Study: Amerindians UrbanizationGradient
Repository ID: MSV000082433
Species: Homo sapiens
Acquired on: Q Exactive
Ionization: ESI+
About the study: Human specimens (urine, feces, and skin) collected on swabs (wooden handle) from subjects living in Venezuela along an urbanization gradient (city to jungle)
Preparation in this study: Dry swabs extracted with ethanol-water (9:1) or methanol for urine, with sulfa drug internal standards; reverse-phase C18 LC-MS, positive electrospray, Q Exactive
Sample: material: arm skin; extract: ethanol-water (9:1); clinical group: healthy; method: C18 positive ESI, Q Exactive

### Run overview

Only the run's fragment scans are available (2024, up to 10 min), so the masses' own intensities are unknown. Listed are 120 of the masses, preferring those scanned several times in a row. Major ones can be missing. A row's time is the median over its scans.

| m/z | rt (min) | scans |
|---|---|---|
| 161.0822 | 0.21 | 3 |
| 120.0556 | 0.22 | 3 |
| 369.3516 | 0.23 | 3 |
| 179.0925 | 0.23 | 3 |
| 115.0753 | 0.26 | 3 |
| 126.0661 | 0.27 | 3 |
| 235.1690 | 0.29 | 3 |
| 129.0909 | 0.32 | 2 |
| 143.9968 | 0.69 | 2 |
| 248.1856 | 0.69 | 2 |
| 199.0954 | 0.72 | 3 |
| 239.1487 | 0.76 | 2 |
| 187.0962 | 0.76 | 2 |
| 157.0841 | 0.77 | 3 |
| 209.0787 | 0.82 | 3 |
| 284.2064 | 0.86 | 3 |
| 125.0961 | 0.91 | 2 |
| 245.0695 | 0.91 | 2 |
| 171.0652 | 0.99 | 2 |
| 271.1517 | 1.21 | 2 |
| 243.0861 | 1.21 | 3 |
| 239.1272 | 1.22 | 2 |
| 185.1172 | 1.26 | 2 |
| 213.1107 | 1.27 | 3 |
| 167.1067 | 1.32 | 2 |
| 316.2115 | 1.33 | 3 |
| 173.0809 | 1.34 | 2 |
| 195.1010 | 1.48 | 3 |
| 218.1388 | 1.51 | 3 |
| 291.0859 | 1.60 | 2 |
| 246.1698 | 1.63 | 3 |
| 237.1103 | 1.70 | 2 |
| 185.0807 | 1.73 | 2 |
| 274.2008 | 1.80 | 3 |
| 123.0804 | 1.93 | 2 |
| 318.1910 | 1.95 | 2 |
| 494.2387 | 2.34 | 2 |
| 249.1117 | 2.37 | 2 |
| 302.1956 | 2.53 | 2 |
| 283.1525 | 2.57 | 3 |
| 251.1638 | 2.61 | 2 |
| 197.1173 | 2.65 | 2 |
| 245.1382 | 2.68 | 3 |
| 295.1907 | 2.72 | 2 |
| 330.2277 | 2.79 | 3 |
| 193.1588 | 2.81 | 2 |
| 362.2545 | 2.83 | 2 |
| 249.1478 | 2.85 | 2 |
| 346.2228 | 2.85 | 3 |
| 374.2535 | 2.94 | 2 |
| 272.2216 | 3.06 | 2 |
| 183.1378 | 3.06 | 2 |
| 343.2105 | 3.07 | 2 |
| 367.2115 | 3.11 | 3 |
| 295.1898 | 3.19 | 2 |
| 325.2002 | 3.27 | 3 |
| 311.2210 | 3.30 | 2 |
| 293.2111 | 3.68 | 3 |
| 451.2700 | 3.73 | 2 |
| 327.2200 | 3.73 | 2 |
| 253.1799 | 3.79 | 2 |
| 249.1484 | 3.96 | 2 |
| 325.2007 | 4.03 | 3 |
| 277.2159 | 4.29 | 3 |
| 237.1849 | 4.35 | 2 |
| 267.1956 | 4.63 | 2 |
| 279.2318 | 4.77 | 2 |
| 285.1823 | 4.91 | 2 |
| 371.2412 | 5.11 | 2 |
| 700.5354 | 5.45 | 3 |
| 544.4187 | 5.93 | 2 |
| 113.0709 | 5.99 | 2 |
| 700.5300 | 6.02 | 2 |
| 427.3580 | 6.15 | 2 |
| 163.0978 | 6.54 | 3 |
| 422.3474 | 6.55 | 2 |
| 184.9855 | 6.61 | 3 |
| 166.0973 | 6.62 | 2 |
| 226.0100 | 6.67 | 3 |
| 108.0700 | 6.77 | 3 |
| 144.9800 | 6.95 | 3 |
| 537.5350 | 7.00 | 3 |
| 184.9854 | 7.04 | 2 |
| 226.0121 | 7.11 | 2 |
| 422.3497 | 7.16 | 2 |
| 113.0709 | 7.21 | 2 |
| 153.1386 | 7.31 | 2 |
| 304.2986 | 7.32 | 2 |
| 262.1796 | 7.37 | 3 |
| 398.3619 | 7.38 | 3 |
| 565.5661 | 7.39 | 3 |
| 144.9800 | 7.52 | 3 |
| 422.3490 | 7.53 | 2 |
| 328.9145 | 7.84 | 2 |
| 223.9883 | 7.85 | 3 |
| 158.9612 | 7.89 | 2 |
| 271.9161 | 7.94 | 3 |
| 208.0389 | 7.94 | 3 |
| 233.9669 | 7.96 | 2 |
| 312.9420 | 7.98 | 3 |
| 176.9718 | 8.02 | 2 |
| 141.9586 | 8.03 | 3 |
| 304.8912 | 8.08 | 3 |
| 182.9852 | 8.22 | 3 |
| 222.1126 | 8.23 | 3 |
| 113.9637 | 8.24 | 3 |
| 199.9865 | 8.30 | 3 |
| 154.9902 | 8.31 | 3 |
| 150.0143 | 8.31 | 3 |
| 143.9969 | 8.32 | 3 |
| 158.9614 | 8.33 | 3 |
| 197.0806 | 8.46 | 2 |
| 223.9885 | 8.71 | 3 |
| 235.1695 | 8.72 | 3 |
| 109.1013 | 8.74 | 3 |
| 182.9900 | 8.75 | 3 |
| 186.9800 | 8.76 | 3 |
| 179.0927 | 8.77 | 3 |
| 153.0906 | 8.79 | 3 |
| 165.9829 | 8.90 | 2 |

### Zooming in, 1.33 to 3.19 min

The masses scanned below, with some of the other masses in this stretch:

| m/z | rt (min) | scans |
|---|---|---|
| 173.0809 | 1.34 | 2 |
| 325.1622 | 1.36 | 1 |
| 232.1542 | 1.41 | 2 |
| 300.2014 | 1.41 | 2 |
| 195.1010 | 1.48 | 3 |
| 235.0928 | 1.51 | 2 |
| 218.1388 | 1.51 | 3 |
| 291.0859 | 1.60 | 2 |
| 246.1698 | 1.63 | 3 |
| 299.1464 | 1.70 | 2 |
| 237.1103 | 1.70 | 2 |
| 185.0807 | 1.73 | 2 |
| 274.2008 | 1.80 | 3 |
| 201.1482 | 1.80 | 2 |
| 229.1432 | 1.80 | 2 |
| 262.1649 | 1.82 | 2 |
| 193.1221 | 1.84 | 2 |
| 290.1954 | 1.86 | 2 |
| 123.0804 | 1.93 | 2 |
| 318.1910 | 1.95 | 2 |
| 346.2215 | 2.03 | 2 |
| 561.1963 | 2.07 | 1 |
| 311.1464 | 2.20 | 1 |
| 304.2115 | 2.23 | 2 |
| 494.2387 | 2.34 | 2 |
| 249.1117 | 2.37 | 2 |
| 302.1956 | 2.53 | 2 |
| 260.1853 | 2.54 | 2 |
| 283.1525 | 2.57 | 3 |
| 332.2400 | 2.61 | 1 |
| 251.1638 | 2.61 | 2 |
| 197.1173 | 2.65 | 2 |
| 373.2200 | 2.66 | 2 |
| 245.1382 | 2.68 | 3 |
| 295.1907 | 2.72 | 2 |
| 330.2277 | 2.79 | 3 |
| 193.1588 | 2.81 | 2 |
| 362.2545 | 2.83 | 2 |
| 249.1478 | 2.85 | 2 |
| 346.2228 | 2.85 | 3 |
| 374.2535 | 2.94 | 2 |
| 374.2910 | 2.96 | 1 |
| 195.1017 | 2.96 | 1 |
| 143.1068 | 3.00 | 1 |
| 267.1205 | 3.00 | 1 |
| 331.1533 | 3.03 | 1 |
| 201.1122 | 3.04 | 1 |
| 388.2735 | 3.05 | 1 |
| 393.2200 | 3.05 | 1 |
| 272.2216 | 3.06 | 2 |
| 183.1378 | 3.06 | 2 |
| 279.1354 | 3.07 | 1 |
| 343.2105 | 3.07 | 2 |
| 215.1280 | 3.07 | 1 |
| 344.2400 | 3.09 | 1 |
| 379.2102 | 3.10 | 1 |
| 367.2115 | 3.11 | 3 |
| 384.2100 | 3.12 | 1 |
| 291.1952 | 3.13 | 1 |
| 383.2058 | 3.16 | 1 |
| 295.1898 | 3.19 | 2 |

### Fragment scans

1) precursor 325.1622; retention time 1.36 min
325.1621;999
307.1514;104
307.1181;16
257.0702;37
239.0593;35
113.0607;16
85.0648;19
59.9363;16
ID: C15H26NaO6+; most likely C15H26O6 as [M+Na]+. No structure assigned. Estimated probability 0.91.
Fragment ions: m/z 85.0648 C5H9O+; m/z 113.0607 C6H9O2+; m/z 307.1514 C15H24NaO5+; m/z 325.1621 precursor

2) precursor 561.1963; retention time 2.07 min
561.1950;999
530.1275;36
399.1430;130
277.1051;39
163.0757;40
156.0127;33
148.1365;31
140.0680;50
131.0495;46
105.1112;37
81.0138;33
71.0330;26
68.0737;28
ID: Ion formula probably C26H34NaO12+. Another ion of the same compound would help confirm this.

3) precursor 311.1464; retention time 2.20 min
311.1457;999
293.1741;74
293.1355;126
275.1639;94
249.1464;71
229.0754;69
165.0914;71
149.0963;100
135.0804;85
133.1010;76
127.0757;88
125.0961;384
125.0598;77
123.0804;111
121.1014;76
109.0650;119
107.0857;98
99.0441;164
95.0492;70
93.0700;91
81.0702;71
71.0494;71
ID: C14H24NaO6+; most likely C14H24O6 as [M+Na]+. No structure assigned. Estimated probability 0.91.
Fragment ions: m/z 71.0494 C4H7O+; m/z 81.0702 C6H9+; m/z 93.0700 C7H9+; m/z 95.0492 C6H7O+; m/z 99.0441 C5H7O2+; m/z 107.0857 C8H11+; m/z 109.0650 C7H9O+; m/z 125.0598 C7H9O2+; m/z 127.0757 C7H11O2+; m/z 135.0804 C9H11O+; m/z 149.0963 C10H13O+; m/z 165.0914 C10H13O2+; m/z 249.1464 C13H22NaO3+; m/z 293.1355 C14H22NaO5+; m/z 311.1457 precursor

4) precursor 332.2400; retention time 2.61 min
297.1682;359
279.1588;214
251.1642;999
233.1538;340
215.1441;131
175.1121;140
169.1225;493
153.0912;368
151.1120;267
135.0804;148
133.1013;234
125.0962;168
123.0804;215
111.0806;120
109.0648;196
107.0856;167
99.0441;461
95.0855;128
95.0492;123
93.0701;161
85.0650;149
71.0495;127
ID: By mass alone: 107.0856 C8H11+, 95.0855 C7H11+, 93.0701 C7H9+, 71.0495 C4H7O+. No formula scored well. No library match.

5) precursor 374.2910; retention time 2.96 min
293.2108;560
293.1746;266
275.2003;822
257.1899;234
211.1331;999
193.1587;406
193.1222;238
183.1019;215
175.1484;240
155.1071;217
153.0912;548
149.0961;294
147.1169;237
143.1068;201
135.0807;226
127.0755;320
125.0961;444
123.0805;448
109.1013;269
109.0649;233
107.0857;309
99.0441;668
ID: By mass alone: 155.1071 C9H15O2+, 147.1169 C11H15+, 109.1013 C8H13+, 107.0857 C8H11+. Tentative formulas, best first: C20H40NO5+, score 0.41. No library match.

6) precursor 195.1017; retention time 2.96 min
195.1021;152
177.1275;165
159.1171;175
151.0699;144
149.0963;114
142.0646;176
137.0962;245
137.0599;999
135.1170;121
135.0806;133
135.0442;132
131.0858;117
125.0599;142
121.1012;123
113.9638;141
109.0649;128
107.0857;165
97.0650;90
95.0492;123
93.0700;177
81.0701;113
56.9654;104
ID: C11H15O3+; most likely C11H14O3 as [M+H]+. No structure assigned. Estimated probability 0.84.
Possible structures for C11H14O3 [M+H]+ (probability): 0.26 Zingerone, COc1cc(CCC(C)=O)ccc1O; 0.74 none of these
Fragment ions: m/z 81.0701 C6H9+; m/z 93.0700 C7H9+; m/z 95.0492 C6H7O+; m/z 97.0650 C6H9O+; m/z 107.0857 C8H11+; m/z 109.0649 C7H9O+; m/z 125.0599 C7H9O2+; m/z 131.0858 C10H11+; m/z 135.0442 C8H7O2+; m/z 135.0806 C9H11O+; m/z 137.0599 C8H9O2+; m/z 137.0962 C9H13O+; m/z 149.0963 C10H13O+; m/z 195.1021 precursor

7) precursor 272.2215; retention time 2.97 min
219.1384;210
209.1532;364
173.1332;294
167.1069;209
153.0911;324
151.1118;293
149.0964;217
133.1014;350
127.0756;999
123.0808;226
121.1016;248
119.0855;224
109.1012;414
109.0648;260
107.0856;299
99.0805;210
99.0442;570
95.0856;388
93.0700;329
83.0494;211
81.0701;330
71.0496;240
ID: C15H30NO3+; most likely C15H26O3 as [M+NH4]+. No structure assigned. Estimated probability 0.78.
Fragment ions: m/z 71.0496 C4H7O+; m/z 81.0701 C6H9+; m/z 83.0494 C5H7O+; m/z 93.0700 C7H9+; m/z 95.0856 C7H11+; m/z 99.0442 C5H7O2+; m/z 99.0805 C6H11O+; m/z 107.0856 C8H11+; m/z 109.0648 C7H9O+; m/z 109.1012 C8H13+; m/z 119.0855 C9H11+; m/z 127.0756 C7H11O2+; m/z 149.0964 C10H13O+; m/z 173.1332 C13H17+; m/z 209.1532 C13H21O2+

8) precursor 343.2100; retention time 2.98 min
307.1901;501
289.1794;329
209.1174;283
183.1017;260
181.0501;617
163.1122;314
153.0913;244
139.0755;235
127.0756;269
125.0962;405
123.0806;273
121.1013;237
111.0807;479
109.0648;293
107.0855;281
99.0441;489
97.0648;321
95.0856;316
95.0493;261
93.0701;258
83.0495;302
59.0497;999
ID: C18H31O6+; most likely C18H30O6 as [M+H]+. No structure assigned. Estimated probability 0.80.
Fragment ions: m/z 59.0497 C3H7O+; m/z 83.0495 C5H7O+; m/z 93.0701 C7H9+; m/z 95.0493 C6H7O+; m/z 95.0856 C7H11+; m/z 97.0648 C6H9O+; m/z 99.0441 C5H7O2+; m/z 107.0855 C8H11+; m/z 109.0648 C7H9O+; m/z 111.0807 C7H11O+; m/z 127.0756 C7H11O2+; m/z 139.0755 C8H11O2+; m/z 153.0913 C9H13O2+; m/z 163.1122 C11H15O+; m/z 181.0501 C9H9O4+; m/z 183.1017 C10H15O3+; m/z 209.1174 C12H17O3+; m/z 289.1794 C18H25O3+; m/z 307.1901 C18H27O4+

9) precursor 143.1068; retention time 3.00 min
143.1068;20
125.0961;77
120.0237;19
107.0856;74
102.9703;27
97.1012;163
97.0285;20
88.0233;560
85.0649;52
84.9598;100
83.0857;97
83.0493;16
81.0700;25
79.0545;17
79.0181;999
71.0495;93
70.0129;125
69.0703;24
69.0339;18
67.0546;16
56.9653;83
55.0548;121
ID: C8H15O2+; most likely C8H14O2 as [M+H]+. No structure assigned. Some main peaks are unassigned, so the spectrum may be mixed.

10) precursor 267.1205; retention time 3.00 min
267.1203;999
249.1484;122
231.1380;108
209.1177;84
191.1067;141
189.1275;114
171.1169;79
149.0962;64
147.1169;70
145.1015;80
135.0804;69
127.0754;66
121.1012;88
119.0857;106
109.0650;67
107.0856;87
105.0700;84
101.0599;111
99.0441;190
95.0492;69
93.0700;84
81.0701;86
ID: C12H20NaO5+; most likely C12H20O5 as [M+Na]+. No structure assigned. Estimated probability 0.86.
Fragment ions: m/z 81.0701 C6H9+; m/z 93.0700 C7H9+; m/z 95.0492 C6H7O+; m/z 99.0441 C5H7O2+; m/z 101.0599 C5H9O2+; m/z 105.0700 C8H9+; m/z 107.0856 C8H11+; m/z 109.0650 C7H9O+; m/z 119.0857 C9H11+; m/z 127.0754 C7H11O2+; m/z 135.0804 C9H11O+; m/z 145.1015 C11H13+; m/z 147.1169 C11H15+; m/z 149.0962 C10H13O+; m/z 191.1067 C12H15O2+; m/z 209.1177 C12H17O3+; m/z 267.1203 precursor

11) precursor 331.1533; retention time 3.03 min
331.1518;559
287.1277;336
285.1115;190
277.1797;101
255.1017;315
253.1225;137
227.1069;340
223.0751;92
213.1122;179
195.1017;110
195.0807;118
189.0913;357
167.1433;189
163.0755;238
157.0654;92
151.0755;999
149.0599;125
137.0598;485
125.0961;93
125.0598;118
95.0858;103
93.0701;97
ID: Mass differences fit C2H6O to 285.1115. Tentative formulas, best first: C19H23O5+, score 0.88. Under C19H23O5+: fragment formulas: 287.1277 C17H19O4+, 285.1115 C17H17O4+, 255.1017 C16H15O3+, 253.1225 C17H17O2+, 227.1069 C15H15O2+, 213.1122 C11H17O4+, 195.1017 C11H15O3+, 195.0807 C14H11O+, 189.0913 C12H13O2+, 167.1433 C11H19O+, 163.0755 C10H11O2+, 157.0654 C11H9O+, 151.0755 C9H11O2+, 149.0599 C9H9O2+, 137.0598 C8H9O2+, 125.0598 C7H9O2+, 95.0858 C7H11+, 93.0701 C7H9+. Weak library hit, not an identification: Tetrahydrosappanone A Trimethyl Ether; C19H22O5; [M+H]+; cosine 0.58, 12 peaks.

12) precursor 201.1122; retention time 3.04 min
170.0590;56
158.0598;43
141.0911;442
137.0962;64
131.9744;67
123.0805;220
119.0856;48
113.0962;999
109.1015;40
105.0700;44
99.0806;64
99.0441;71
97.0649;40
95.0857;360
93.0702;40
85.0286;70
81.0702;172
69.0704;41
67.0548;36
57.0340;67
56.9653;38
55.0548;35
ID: C10H17O4+; most likely C10H16O4 as [M+H]+. No structure assigned. Estimated probability 0.85.
Fragment ions: m/z 57.0340 C3H5O+; m/z 69.0704 C5H9+; m/z 81.0702 C6H9+; m/z 85.0286 C4H5O2+; m/z 95.0857 C7H11+; m/z 99.0441 C5H7O2+; m/z 99.0806 C6H11O+; m/z 105.0700 C8H9+; m/z 109.1015 C8H13+; m/z 113.0962 C7H13O+; m/z 119.0856 C9H11+; m/z 137.0962 C9H13O+; m/z 141.0911 C8H13O2+

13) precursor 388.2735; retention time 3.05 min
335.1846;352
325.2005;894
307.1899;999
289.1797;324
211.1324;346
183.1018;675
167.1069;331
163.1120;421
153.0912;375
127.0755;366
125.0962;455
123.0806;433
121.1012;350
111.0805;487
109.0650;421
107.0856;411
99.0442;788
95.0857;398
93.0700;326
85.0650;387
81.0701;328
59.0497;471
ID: By mass alone: 107.0856 C8H11+, 95.0857 C7H11+, 93.0700 C7H9+, 81.0701 C6H9+, 59.0497 C3H7O+. No formula scored well. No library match.

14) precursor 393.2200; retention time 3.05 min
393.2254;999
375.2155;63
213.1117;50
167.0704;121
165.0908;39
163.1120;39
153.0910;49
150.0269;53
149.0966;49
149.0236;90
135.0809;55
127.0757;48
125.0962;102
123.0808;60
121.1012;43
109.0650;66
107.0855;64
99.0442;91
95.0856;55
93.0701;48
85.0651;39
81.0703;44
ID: By mass alone: 149.0966 C10H13O+, 135.0809 C9H11O+, 127.0757 C7H11O2+, 107.0855 C8H11+, 95.0856 C7H11+, 93.0701 C7H9+, 85.0651 C5H9O+, 81.0703 C6H9+. No formula scored well. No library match.

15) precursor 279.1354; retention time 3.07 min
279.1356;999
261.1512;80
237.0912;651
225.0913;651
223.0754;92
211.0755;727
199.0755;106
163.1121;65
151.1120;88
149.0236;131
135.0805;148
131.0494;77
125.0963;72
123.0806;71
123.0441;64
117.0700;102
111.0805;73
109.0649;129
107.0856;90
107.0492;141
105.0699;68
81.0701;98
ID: By mass alone: 117.0700 C9H9+, 107.0856 C8H11+, 105.0699 C8H9+, 81.0701 C6H9+. Tentative formulas, best first: C11H23N2O4S+, score 0.11. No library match.

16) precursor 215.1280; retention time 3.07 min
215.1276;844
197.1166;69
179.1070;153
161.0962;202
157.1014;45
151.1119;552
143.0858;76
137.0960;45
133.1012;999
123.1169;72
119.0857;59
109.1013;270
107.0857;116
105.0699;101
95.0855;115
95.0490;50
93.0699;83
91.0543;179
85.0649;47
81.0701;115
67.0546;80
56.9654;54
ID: Tentatively the lipid FA 11:2;O2 (C11H18O4, [M+H]+). Estimated probability 0.60.
Fragment ions: m/z 67.0546 C5H7+; m/z 81.0701 C6H9+; m/z 85.0649 C5H9O+; m/z 91.0543 C7H7+; m/z 93.0699 C7H9+; m/z 95.0490 C6H7O+; m/z 95.0855 C7H11+; m/z 105.0699 C8H9+; m/z 107.0857 C8H11+; m/z 109.1013 C8H13+; m/z 119.0857 C9H11+; m/z 123.1169 C9H15+; m/z 137.0960 C9H13O+; m/z 143.0858 C11H11+; m/z 151.1119 C10H15O+; m/z 161.0962 C11H13O+; m/z 179.1070 C11H15O2+; m/z 197.1166 C11H17O3+; m/z 215.1276 precursor

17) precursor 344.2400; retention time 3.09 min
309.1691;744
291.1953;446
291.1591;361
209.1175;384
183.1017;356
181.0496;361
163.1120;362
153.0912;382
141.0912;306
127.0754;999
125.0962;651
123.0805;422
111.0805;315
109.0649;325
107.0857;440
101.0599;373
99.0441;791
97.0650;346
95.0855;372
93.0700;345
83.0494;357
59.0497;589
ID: By mass alone: 107.0857 C8H11+, 95.0855 C7H11+, 93.0700 C7H9+, 59.0497 C3H7O+. No formula scored well. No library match.

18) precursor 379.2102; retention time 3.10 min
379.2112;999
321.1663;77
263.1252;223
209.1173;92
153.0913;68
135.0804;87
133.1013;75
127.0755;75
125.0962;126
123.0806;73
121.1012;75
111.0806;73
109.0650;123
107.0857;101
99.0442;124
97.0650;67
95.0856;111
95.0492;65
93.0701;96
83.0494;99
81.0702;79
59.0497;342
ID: Ion formula probably C19H32NaO6+. Another ion of the same compound would help confirm this. Estimated probability 0.56.
Fragment ions: m/z 59.0497 C3H7O+; m/z 81.0702 C6H9+; m/z 83.0494 C5H7O+; m/z 93.0701 C7H9+; m/z 95.0492 C6H7O+; m/z 95.0856 C7H11+; m/z 97.0650 C6H9O+; m/z 99.0442 C5H7O2+; m/z 107.0857 C8H11+; m/z 109.0650 C7H9O+; m/z 111.0806 C7H11O+; m/z 127.0755 C7H11O2+; m/z 135.0804 C9H11O+; m/z 153.0913 C9H13O2+; m/z 209.1173 C12H17O3+; m/z 263.1252 C13H20NaO4+; m/z 321.1663 C16H26NaO5+; m/z 379.2112 precursor

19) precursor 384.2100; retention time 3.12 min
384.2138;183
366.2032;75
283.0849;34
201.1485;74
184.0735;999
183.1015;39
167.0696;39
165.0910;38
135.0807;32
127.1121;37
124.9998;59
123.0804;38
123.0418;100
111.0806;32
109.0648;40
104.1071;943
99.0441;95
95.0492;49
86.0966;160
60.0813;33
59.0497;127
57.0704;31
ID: By mass alone: 104.1071 C5H14NO+, 86.0966 C5H12N+, 59.0497 C3H7O+. Possible markers: 104.1071 (choline). No formula scored well. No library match.

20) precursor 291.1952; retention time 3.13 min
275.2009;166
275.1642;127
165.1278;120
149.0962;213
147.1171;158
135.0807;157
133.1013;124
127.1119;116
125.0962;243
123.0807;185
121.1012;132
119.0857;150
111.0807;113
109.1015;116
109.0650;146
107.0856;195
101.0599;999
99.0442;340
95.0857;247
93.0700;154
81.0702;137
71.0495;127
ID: C18H27O3+; most likely C18H26O3 as [M+H]+. No structure assigned. Estimated probability 0.74.
Fragment ions: m/z 71.0495 C4H7O+; m/z 81.0702 C6H9+; m/z 93.0700 C7H9+; m/z 95.0857 C7H11+; m/z 99.0442 C5H7O2+; m/z 101.0599 C5H9O2+; m/z 107.0856 C8H11+; m/z 109.0650 C7H9O+; m/z 109.1015 C8H13+; m/z 111.0807 C7H11O+; m/z 119.0857 C9H11+; m/z 127.1119 C8H15O+; m/z 135.0807 C9H11O+; m/z 147.1171 C11H15+; m/z 149.0962 C10H13O+; m/z 165.1278 C11H17O+; m/z 275.1642 C17H23O3+

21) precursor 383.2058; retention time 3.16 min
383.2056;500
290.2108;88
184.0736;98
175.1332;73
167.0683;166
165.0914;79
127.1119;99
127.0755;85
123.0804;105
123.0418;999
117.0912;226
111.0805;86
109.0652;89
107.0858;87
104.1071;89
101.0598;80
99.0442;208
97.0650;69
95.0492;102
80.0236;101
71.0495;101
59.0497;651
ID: C18H32NaO7+; most likely C18H32O7 as [M+Na]+. No structure assigned. Another ion of the same compound would help confirm this. Estimated probability 0.75.
Fragment ions: m/z 59.0497 C3H7O+; m/z 71.0495 C4H7O+; m/z 95.0492 C6H7O+; m/z 97.0650 C6H9O+; m/z 99.0442 C5H7O2+; m/z 101.0598 C5H9O2+; m/z 107.0858 C8H11+; m/z 109.0652 C7H9O+; m/z 111.0805 C7H11O+; m/z 117.0912 C6H13O2+; m/z 123.0418 C5H8NaO2+; m/z 127.0755 C7H11O2+; m/z 127.1119 C8H15O+; m/z 165.0914 C10H13O2+; m/z 167.0683 C7H12NaO3+; m/z 175.1332 C9H19O3+; m/z 383.2056 precursor

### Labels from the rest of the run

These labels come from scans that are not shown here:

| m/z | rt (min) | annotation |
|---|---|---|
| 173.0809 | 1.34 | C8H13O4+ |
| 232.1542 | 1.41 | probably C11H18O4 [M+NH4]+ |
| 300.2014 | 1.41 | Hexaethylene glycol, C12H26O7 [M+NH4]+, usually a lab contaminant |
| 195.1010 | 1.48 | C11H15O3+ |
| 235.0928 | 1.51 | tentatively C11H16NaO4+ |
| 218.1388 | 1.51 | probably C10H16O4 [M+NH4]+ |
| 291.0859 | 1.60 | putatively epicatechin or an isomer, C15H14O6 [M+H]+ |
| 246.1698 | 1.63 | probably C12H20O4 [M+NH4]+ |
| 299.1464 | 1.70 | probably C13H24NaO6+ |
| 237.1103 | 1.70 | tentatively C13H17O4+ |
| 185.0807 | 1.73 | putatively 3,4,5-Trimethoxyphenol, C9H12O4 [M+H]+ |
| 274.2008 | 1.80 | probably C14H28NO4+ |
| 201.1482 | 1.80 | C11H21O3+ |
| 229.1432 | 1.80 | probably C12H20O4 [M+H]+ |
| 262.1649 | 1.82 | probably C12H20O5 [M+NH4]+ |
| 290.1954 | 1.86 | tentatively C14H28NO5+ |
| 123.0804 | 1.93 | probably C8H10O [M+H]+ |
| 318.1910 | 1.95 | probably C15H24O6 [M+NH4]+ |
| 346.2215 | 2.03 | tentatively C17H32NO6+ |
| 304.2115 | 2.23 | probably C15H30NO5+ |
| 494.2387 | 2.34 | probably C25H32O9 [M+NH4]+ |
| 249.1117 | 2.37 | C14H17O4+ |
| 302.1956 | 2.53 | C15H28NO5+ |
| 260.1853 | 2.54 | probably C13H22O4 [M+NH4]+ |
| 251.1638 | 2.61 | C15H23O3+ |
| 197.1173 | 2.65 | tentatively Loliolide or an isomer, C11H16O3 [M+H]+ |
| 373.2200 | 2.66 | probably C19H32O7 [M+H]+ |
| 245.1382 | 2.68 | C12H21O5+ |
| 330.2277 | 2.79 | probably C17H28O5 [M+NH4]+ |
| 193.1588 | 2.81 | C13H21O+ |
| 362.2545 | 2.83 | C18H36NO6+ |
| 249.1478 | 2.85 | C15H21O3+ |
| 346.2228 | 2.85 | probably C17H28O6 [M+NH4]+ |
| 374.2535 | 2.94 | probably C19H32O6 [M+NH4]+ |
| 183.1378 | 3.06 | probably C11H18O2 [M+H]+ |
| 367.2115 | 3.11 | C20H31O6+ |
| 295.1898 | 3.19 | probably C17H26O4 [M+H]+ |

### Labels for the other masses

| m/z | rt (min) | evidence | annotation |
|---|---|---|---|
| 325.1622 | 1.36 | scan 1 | probably C15H26O6 [M+Na]+ |
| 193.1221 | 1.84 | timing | probably [M+H-2H2O]+ of the molecule that gives 229.1432 (C12H20O4) |
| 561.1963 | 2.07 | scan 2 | tentatively C26H34NaO12+ |
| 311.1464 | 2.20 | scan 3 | probably C14H24O6 [M+Na]+ |
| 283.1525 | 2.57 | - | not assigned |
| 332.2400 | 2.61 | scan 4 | not assigned |
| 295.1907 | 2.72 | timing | probably [M+H-H2O]+ of the molecule that gives 330.2277 (C17H28O5) |
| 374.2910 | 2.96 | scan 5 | not assigned |
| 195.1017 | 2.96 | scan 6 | probably C11H14O3 [M+H]+ |
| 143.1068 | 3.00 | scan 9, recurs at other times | probably C8H14O2 [M+H]+ (the spectrum may be mixed) (perhaps background, or a peak's tail) |
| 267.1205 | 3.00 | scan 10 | probably C12H20O5 [M+Na]+ |
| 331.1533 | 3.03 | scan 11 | not assigned |
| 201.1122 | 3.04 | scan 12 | probably C10H16O4 [M+H]+ |
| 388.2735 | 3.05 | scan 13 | not assigned |
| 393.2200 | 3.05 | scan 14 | not assigned |
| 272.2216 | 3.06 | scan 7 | probably C15H26O3 [M+NH4]+ |
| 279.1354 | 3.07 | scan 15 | not assigned |
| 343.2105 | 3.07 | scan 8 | probably C18H30O6 [M+H]+ |
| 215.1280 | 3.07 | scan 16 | tentatively FA 11:2;O2, C11H18O4 [M+H]+ |
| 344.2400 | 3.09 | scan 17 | not assigned |
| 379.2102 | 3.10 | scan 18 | tentatively C19H32NaO6+ |
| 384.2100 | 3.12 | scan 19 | not assigned |
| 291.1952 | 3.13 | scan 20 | probably C18H26O3 [M+H]+ |
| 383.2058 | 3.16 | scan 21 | probably C18H32O7 [M+Na]+ |

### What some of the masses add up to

- At 1.80 min, 2 masses probably come from one molecule, C12H20O4: 229.1432 [M+H]+ and 193.1221 [M+H-2H2O]+.
- At 2.79 min, 2 masses probably come from one molecule, C17H28O5: 330.2277 [M+NH4]+ and 295.1907 [M+H-H2O]+.